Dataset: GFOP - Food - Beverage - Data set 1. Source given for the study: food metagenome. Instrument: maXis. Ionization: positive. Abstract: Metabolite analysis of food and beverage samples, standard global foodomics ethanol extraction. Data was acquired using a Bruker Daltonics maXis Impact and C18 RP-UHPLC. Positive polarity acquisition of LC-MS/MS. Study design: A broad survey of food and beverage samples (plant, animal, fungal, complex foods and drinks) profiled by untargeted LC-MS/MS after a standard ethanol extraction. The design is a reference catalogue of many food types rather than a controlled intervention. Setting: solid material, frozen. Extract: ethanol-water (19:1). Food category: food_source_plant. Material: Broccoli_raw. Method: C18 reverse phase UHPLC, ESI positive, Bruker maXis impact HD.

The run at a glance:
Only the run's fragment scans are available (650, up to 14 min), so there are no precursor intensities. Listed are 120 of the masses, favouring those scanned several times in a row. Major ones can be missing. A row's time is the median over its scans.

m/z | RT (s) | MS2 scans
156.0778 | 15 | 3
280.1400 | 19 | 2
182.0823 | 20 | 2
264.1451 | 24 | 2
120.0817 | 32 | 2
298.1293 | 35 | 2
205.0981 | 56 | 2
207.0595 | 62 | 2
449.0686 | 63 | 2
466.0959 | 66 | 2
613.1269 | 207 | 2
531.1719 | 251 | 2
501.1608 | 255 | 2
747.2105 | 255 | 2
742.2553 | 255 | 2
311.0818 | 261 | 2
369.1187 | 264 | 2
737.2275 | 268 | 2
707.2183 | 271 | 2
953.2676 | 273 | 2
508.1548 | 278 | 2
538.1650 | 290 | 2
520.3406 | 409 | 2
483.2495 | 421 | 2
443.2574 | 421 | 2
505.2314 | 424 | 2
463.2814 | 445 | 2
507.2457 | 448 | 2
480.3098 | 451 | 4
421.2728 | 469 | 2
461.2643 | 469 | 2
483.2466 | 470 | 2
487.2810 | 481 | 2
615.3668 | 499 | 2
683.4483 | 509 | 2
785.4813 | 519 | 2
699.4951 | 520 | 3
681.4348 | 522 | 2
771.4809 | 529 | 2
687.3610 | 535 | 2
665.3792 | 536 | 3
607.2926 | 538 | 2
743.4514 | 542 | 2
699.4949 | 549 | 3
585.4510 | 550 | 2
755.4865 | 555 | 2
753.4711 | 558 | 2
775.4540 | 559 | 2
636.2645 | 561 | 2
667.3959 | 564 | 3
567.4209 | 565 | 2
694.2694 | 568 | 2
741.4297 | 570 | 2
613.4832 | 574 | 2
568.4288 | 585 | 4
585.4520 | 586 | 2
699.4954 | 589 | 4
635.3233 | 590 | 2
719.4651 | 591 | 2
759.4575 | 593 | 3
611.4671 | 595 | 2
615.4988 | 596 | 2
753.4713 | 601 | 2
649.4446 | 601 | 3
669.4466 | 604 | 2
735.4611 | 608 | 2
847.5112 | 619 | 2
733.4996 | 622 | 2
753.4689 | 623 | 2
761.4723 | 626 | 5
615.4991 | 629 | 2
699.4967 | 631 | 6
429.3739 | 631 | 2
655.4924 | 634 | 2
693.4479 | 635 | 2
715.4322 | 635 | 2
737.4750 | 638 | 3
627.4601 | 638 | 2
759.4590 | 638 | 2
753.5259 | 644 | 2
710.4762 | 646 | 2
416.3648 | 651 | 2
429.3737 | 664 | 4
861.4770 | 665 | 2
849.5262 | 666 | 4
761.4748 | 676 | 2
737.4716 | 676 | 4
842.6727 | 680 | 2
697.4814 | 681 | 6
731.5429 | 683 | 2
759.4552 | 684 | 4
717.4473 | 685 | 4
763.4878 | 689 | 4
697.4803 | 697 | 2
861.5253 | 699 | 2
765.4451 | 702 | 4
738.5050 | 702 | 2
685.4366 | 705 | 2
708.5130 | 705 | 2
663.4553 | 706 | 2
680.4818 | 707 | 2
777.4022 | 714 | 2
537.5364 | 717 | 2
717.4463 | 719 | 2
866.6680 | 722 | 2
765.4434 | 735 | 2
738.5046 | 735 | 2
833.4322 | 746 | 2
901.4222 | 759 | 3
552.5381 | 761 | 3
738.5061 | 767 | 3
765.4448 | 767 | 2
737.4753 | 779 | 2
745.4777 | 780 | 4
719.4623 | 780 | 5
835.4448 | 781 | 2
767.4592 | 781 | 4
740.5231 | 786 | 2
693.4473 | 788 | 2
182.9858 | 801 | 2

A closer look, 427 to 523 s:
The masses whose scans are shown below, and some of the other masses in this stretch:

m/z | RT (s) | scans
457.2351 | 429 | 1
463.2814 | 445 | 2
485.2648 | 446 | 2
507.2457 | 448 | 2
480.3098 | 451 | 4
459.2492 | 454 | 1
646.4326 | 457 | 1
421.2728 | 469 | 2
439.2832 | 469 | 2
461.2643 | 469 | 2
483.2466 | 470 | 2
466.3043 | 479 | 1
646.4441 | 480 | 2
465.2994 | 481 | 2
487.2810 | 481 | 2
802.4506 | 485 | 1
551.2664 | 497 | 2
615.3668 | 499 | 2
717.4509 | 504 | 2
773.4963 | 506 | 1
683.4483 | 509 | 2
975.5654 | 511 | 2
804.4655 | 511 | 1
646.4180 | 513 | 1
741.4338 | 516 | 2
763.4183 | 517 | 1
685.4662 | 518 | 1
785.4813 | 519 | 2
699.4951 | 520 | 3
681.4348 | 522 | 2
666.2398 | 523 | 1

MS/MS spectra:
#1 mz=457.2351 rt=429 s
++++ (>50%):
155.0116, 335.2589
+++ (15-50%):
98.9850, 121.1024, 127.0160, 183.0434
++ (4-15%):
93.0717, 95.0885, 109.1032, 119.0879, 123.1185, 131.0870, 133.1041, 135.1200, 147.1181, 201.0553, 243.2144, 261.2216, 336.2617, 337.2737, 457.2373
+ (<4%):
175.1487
Probably LPA 18:2, C21H39O7P, as [M+Na]+. This scan alone may not settle the call.
Fragment ions:
- m/z 93.0717 C7H9+
- m/z 109.1032 C8H13+
- m/z 121.1024 C9H13+
- m/z 123.1185 C9H15+
- m/z 131.0870 C10H11+
- m/z 147.1181 C11H15+
- m/z 243.2144 C18H27+
- m/z 335.2589 C19H36NaO3+
- m/z 337.2737 C19H38NaO3+
- m/z 457.2373 C21H39NaO7P+ precursor

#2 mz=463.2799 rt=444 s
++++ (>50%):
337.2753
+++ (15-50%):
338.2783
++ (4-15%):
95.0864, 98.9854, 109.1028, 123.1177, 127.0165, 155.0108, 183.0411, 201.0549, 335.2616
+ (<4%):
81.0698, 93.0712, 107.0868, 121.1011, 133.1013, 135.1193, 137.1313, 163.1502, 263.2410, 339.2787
Tentatively CCCCCC=CCC=CCCCCCCCC(=O)OCC(O)COP(=O)(O)OCC or a related isomer (C23H43O7P, [M+H]+). Class: Glycerophospholipids.
Fragment ions:
- m/z 95.0864 C7H11+
- m/z 98.9854 H4O4P+
- m/z 109.1028 C8H13+
- m/z 123.1177 C9H15+
- m/z 127.0165 C2H8O4P+
- m/z 155.0108 C3H8O5P+
- m/z 183.0411 C5H12O5P+
- m/z 335.2616 C21H35O3+
- m/z 337.2753 C21H37O3+
Ranked candidates for C23H43O7P [M+H]+:
- 0.41 CCCCCC=CCC=CCCCCCCCC(=O)OCC(O)COP(=O)(O)OCC
- 0.05 CCCCCC=CCC=CCCCCCCCC(=O)OC(CO)COP(=O)(O)OCC (in silico)
- 0.54 not listed

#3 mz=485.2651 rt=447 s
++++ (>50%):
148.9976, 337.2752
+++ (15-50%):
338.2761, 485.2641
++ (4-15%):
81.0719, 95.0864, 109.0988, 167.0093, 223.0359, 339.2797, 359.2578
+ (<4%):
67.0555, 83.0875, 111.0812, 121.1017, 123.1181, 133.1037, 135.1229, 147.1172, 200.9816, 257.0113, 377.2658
Appears at about the same time as scan 2, and the two masses fit one molecule, C23H43O7P, as [M+H]+ there and [M+Na]+ here. Tentatively CCCCCC=CCC=CCCCCCCCC(=O)OCC(O)COP(=O)(O)OCC or a related isomer (C23H43O7P, [M+Na]+). Class: Glycerophospholipids.
Fragment ions:
- m/z 81.0719 C6H9+
- m/z 95.0864 C7H11+
- m/z 148.9976 C2H7NaO4P+
- m/z 167.0093 C2H9NaO5P+
- m/z 359.2578 C21H36NaO3+
- m/z 485.2641 C23H43NaO7P+ precursor
Ranked candidates for C23H43O7P [M+Na]+:
- 0.35 CCCCCC=CCC=CCCCCCCCC(=O)OCC(O)COP(=O)(O)OCC
- 0.07 CCCCCC=CCC=CCCCCCCCC(=O)OCC(O)COP(=O)(OC)OC (in silico)
- 0.58 not listed

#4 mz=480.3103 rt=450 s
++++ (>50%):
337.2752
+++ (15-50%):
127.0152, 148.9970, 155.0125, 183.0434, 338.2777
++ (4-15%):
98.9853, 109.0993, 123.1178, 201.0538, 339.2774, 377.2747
Likely formula C23H43O7P ([M+NH4]+, ion C23H47NO7P+). Class: Glycerophospholipids.
Fragment ions:
- m/z 98.9853 H4O4P+
- m/z 123.1178 C9H15+
- m/z 127.0152 C2H8O4P+
- m/z 337.2752 C21H37O3+
Ranked candidates for C23H43O7P [M+NH4]+:
- 0.45 CCCCCC=CCC=CCCCCCCCC(=O)OCC(O)COP(=O)(O)OCC
- 0.06 CCCCCC=CCC=CCCCCCCCC(=O)OCC(O)COP(=O)(OC)OC (in silico)
- 0.49 not listed

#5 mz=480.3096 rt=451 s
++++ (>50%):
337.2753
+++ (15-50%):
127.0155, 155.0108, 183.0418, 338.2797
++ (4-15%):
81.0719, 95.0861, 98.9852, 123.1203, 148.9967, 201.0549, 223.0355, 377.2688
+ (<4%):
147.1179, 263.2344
Likely formula C23H43O7P ([M+NH4]+, ion C23H47NO7P+). Class: Glycerophospholipids.
Fragment ions:
- m/z 81.0719 C6H9+
- m/z 95.0861 C7H11+
- m/z 98.9852 H4O4P+
- m/z 127.0155 C2H8O4P+
- m/z 155.0108 C3H8O5P+
- m/z 183.0418 C5H12O5P+
- m/z 223.0355 C7H12O6P+
- m/z 337.2753 C21H37O3+
- m/z 377.2688 C23H37O4+
Ranked candidates for C23H43O7P [M+NH4]+:
- 0.45 CCCCCC=CCC=CCCCCCCCC(=O)OCC(O)COP(=O)(O)OCC
- 0.06 CCCCCC=CCC=CCCCCCCCC(=O)OCC(O)COP(=O)(OC)OC (in silico)
- 0.49 not listed

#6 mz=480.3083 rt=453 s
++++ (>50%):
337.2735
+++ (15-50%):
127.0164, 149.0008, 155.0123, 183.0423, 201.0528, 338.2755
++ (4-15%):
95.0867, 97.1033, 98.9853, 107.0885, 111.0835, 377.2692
Likely formula C23H43O7P ([M+NH4]+, ion C23H47NO7P+). Class: Glycerophospholipids.
Fragment ions:
- m/z 95.0867 C7H11+
- m/z 97.1033 C7H13+
- m/z 98.9853 H4O4P+
- m/z 127.0164 C2H8O4P+
- m/z 149.0008 C4H6O4P+
- m/z 183.0423 C5H12O5P+
- m/z 201.0528 C5H14O6P+
- m/z 337.2735 C21H37O3+
- m/z 377.2692 C23H37O4+
Ranked candidates for C23H43O7P [M+NH4]+:
- 0.45 CCCCCC=CCC=CCCCCCCCC(=O)OCC(O)COP(=O)(O)OCC
- 0.06 CCCCCC=CCC=CCCCCCCCC(=O)OCC(O)COP(=O)(OC)OC (in silico)
- 0.49 not listed

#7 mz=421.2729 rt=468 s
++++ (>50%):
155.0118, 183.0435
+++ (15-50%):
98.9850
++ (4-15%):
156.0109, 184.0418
Tentative composition C21H42O6P+.
Fragment ions:
- m/z 98.9850 H4O4P+
- m/z 155.0118 C3H8O5P+

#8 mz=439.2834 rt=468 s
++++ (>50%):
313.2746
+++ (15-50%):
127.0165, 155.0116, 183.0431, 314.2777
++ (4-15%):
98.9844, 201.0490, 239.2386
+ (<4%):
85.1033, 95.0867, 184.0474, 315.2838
Tentatively CCCCCCCCCCCCCCCC(=O)OCC(O)COP(=O)(O)OCC or a related isomer (C21H43O7P, [M+H]+). Class: Glycerophospholipids.
Fragment ions:
- m/z 98.9844 H4O4P+
- m/z 127.0165 C2H8O4P+
- m/z 155.0116 C3H8O5P+
- m/z 239.2386 C16H31O+
- m/z 313.2746 C19H37O3+

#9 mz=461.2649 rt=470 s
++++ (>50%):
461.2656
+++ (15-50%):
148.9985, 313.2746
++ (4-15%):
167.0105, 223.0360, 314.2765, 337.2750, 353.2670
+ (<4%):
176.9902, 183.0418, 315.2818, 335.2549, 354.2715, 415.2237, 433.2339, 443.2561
Comes out with scan 8, and together they fit one molecule, C21H43O7P, as [M+H]+ there and [M+Na]+ here. Tentatively CCCCCCCCCCCCCCCC(=O)OCC(O)COP(=O)(O)OCC or a related isomer (C21H43O7P, [M+Na]+). Class: Glycerophospholipids.
Fragment ions:
- m/z 148.9985 C2H7NaO4P+
- m/z 313.2746 C19H37O3+
- m/z 335.2549 C19H36NaO3+
- m/z 337.2750 C19H38NaO3+
- m/z 415.2237 C19H37NaO6P+
- m/z 433.2339 C19H39NaO7P+
- m/z 443.2561 C21H41NaO6P+
- m/z 461.2656 C21H43NaO7P+ precursor

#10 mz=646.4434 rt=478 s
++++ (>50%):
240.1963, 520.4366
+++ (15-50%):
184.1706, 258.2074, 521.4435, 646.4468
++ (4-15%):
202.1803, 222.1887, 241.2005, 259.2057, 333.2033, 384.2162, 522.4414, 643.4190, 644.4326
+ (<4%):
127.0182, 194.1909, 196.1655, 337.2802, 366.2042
Tentatively the lipid PC 26:2 (C34H64NO8P, [M+H]+).
Fragment ions:
- m/z 184.1706 C11H22NO+
- m/z 202.1803 C11H24NO2+
- m/z 240.1963 C14H26NO2+
- m/z 258.2074 C14H28NO3+
- m/z 259.2057 C18H27O+
- m/z 384.2162 C16H35NO7P+
- m/z 520.4366 C32H58NO4+
- m/z 646.4468 C34H65NO8P+ precursor

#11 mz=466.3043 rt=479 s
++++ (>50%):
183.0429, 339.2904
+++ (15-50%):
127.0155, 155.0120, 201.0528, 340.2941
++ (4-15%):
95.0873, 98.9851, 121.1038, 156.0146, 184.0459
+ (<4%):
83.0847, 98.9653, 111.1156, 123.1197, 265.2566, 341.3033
Likely formula C23H45O7P ([M+H]+, ion C23H46O7P+). Class: Glycerophospholipids. What was isolated is the M+1 isotope of that ion.

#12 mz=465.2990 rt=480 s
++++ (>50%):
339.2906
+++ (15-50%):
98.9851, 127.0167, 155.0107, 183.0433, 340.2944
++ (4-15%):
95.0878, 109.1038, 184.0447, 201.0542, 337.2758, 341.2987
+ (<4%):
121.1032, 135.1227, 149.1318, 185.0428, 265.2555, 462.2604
Likely formula C23H45O7P ([M+H]+, ion C23H46O7P+). Class: Glycerophospholipids.
Fragment ions:
- m/z 98.9851 H4O4P+
- m/z 127.0167 C2H8O4P+
- m/z 155.0107 C3H8O5P+
- m/z 337.2758 C21H37O3+
- m/z 339.2906 C21H39O3+
Ranked candidates for C23H45O7P [M+H]+:
- 0.48 CCCCCCCCC=CCCCCCCCC(=O)OCC(O)COP(=O)(O)OCC
- 0.19 CCCCCCCCC=CCCCCCCCC(=O)OCC(O)COP(=O)(OC)OC
- 0.33 not listed

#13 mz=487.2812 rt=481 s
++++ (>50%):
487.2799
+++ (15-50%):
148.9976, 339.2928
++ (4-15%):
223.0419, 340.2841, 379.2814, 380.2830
Comes out with scan 12, and the two masses fit one molecule, C23H45O7P, as [M+H]+ there and [M+Na]+ here. The ion is then C23H45NaO7P+.
Fragment ions:
- m/z 148.9976 C2H7NaO4P+
- m/z 339.2928 C21H39O3+
- m/z 379.2814 C21H40NaO4+
- m/z 487.2799 C23H45NaO7P+ precursor

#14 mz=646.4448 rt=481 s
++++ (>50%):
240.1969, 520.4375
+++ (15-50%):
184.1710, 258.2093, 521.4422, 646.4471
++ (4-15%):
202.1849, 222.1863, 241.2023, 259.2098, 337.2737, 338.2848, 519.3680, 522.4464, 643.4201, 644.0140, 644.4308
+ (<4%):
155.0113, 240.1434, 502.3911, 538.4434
Tentatively the lipid PC 26:2 (C34H64NO8P, [M+H]+).
Fragment ions:
- m/z 184.1710 C11H22NO+
- m/z 222.1863 C14H24NO+
- m/z 240.1969 C14H26NO2+
- m/z 258.2093 C14H28NO3+
- m/z 337.2737 C21H37O3+
- m/z 520.4375 C32H58NO4+
- m/z 646.4471 C34H65NO8P+ precursor

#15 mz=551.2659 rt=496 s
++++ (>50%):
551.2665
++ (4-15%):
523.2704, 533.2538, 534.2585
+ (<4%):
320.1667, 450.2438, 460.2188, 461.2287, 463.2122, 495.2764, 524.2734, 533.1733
Losses from the precursor: H2O to 533.2538, CO to 523.2704.

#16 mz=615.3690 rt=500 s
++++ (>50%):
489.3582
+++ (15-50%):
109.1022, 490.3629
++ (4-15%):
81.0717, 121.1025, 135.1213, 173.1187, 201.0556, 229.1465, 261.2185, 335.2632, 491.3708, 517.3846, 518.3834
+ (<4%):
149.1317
By mass alone: 121.1025 C9H13+, 109.1022 C8H13+, 81.0717 C6H9+.

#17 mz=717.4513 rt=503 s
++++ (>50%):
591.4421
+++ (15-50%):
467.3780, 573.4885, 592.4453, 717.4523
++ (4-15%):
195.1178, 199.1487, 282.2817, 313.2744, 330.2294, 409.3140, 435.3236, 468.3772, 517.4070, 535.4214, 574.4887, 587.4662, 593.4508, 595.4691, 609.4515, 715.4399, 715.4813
Likely formula C41H65O8P ([M+H]+, ion C41H66O8P+).

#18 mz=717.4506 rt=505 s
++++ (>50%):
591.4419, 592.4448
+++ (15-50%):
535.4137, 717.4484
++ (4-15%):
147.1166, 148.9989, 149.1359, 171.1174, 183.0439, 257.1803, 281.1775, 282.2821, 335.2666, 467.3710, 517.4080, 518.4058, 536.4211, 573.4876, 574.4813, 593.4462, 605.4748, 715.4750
Likely formula C41H65O8P ([M+H]+, ion C41H66O8P+).

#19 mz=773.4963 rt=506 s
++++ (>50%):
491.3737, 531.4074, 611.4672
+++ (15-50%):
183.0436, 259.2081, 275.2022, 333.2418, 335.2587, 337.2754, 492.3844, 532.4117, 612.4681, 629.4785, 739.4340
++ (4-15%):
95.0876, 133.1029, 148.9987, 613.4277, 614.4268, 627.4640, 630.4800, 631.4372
By mass alone: 95.0876 C7H11+.

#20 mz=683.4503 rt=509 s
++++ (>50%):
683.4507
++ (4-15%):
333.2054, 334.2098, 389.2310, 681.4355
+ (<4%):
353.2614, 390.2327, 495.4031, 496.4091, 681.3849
Likely formula C39H64O8 ([M+Na]+, ion C39H64NaO8+).

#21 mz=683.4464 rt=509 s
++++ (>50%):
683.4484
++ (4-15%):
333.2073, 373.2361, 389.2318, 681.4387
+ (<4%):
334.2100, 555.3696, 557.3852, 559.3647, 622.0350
Likely formula C39H64O8 ([M+Na]+, ion C39H64NaO8+).

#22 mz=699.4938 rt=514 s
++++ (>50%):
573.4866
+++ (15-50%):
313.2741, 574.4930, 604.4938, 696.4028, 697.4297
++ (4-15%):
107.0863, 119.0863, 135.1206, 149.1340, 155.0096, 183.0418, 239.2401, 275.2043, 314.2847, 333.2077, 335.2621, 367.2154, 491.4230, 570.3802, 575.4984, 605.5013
Tentatively CCC=CCC=CCC=CCCCCCCCC(=O)OC(COC(=O)CCCCCCCCCCCCCCC)COP(=O)(O)OCC or a related isomer (C39H71O8P, [M+H]+). Class: Glycerophospholipids.
Fragment ions:
- m/z 107.0863 C8H11+
- m/z 119.0863 C9H11+
- m/z 149.1340 C11H17+
- m/z 155.0096 C3H8O5P+
- m/z 183.0418 C5H12O5P+
- m/z 239.2401 C16H31O+
- m/z 275.2043 C18H27O2+
- m/z 313.2741 C19H37O3+
- m/z 333.2077 C20H29O4+
- m/z 335.2621 C21H35O3+
- m/z 491.4230 C28H60O4P+

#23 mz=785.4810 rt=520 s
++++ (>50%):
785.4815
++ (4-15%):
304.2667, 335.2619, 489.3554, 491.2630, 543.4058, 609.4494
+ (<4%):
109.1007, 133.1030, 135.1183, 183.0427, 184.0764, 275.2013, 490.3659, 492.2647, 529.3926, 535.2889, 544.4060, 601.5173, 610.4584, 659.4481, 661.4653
Losses from the precursor: C6H8O6 to 609.4494. By mass alone: 135.1183 C10H15+.

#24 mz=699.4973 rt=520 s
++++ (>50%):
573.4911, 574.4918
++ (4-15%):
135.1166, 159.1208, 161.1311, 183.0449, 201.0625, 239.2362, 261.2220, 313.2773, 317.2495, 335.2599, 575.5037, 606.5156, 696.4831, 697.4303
Tentatively CCC=CCC=CCC=CCCCCCCCC(=O)OC(COC(=O)CCCCCCCCCCCCCCC)COP(=O)(O)OCC or a related isomer (C39H71O8P, [M+H]+). Class: Glycerophospholipids.
Fragment ions:
- m/z 135.1166 C10H15+
- m/z 183.0449 C12H7O2+
- m/z 239.2362 C16H31O+
- m/z 261.2220 C18H29O+
- m/z 313.2773 C19H37O3+
- m/z 317.2495 C21H33O2+
- m/z 335.2599 C21H35O3+
- m/z 573.4911 C37H65O4+

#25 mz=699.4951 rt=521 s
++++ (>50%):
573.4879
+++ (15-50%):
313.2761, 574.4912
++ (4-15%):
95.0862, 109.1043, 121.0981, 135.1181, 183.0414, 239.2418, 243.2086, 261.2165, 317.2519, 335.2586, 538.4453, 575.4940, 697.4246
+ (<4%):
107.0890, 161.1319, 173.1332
Tentatively CCC=CCC=CCC=CCCCCCCCC(=O)OC(COC(=O)CCCCCCCCCCCCCCC)COP(=O)(O)OCC or a related isomer (C39H71O8P, [M+H]+). Class: Glycerophospholipids.
Fragment ions:
- m/z 95.0862 C7H11+
- m/z 135.1181 C10H15+
- m/z 183.0414 C5H12O5P+
- m/z 313.2761 C19H37O3+
- m/z 317.2519 C21H33O2+
- m/z 335.2586 C21H35O3+

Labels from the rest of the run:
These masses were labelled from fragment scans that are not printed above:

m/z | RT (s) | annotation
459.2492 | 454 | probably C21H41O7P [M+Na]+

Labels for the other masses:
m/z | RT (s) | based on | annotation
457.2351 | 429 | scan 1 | likely LPA 18:2, C21H39O7P [M+Na]+
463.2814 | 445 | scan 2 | tentatively CCCCCC=CCC=CCCCCCCCC(=O)OCC(O)COP(=O)(O)OCC or an isomer, C23H43O7P [M+H]+
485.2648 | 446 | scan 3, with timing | probably [M+Na]+ of the molecule that gives 463.2814 (tentatively CCCCCC=CCC=CCCCCCCCC(=O)OCC(O)COP(=O)(O)OCC or an isomer)
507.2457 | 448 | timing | probably [M+2Na-H]+ of the molecule that gives 463.2814 (tentatively CCCCCC=CCC=CCCCCCCCC(=O)OCC(O)COP(=O)(O)OCC or an isomer)
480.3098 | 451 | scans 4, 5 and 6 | probably C23H43O7P [M+NH4]+
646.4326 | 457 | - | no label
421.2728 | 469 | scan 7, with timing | probably [M+H-H2O]+ of the molecule that gives 439.2832 (tentatively CCCCCCCCCCCCCCCC(=O)OCC(O)COP(=O)(O)OCC or an isomer)
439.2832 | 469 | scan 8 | tentatively CCCCCCCCCCCCCCCC(=O)OCC(O)COP(=O)(O)OCC or an isomer, C21H43O7P [M+H]+
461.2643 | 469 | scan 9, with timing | probably [M+Na]+ of the molecule that gives 439.2832 (tentatively CCCCCCCCCCCCCCCC(=O)OCC(O)COP(=O)(O)OCC or an isomer)
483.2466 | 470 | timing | probably [M+2Na-H]+ of the molecule that gives 439.2832 (tentatively CCCCCCCCCCCCCCCC(=O)OCC(O)COP(=O)(O)OCC or an isomer)
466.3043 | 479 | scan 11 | perhaps an isotope peak of C23H46O7P+
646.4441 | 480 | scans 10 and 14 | tentatively PC 26:2, C34H64NO8P [M+H]+
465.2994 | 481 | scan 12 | probably C23H45O7P [M+H]+
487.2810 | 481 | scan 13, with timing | probably [M+Na]+ of the molecule that gives 465.2994 (C23H45O7P)
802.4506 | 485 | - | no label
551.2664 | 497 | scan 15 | no label
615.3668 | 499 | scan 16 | no label
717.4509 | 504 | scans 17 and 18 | probably C41H65O8P [M+H]+
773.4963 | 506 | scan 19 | no label
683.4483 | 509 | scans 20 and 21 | probably C39H64O8 [M+Na]+
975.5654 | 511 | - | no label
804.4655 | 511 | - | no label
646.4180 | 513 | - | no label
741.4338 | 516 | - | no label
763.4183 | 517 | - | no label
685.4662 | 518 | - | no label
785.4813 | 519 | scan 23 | no label
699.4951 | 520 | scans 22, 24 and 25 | tentatively CCC=CCC=CCC=CCCCCCCCC(=O)OC(COC(=O)CCCCCCCCCCCCCCC)COP(=O)(O)OCC or an isomer, C39H71O8P [M+H]+
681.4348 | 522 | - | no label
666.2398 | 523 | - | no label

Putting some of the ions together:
- At 445 s, 3 masses probably come from one molecule, tentatively CCCCCC=CCC=CCCCCCCCC(=O)OCC(O)COP(=O)(O)OCC or an isomer (C23H43O7P): 463.2814 [M+H]+, 485.2648 [M+Na]+ and 507.2457 [M+2Na-H]+.
- At 469 s, 4 masses probably come from one molecule, tentatively CCCCCCCCCCCCCCCC(=O)OCC(O)COP(=O)(O)OCC or an isomer (C21H43O7P): 439.2832 [M+H]+, 461.2643 [M+Na]+, 421.2728 [M+H-H2O]+ and 483.2466 [M+2Na-H]+.
- At 481 s, 2 masses probably come from one molecule, C23H45O7P: 465.2994 [M+H]+ and 487.2810 [M+Na]+.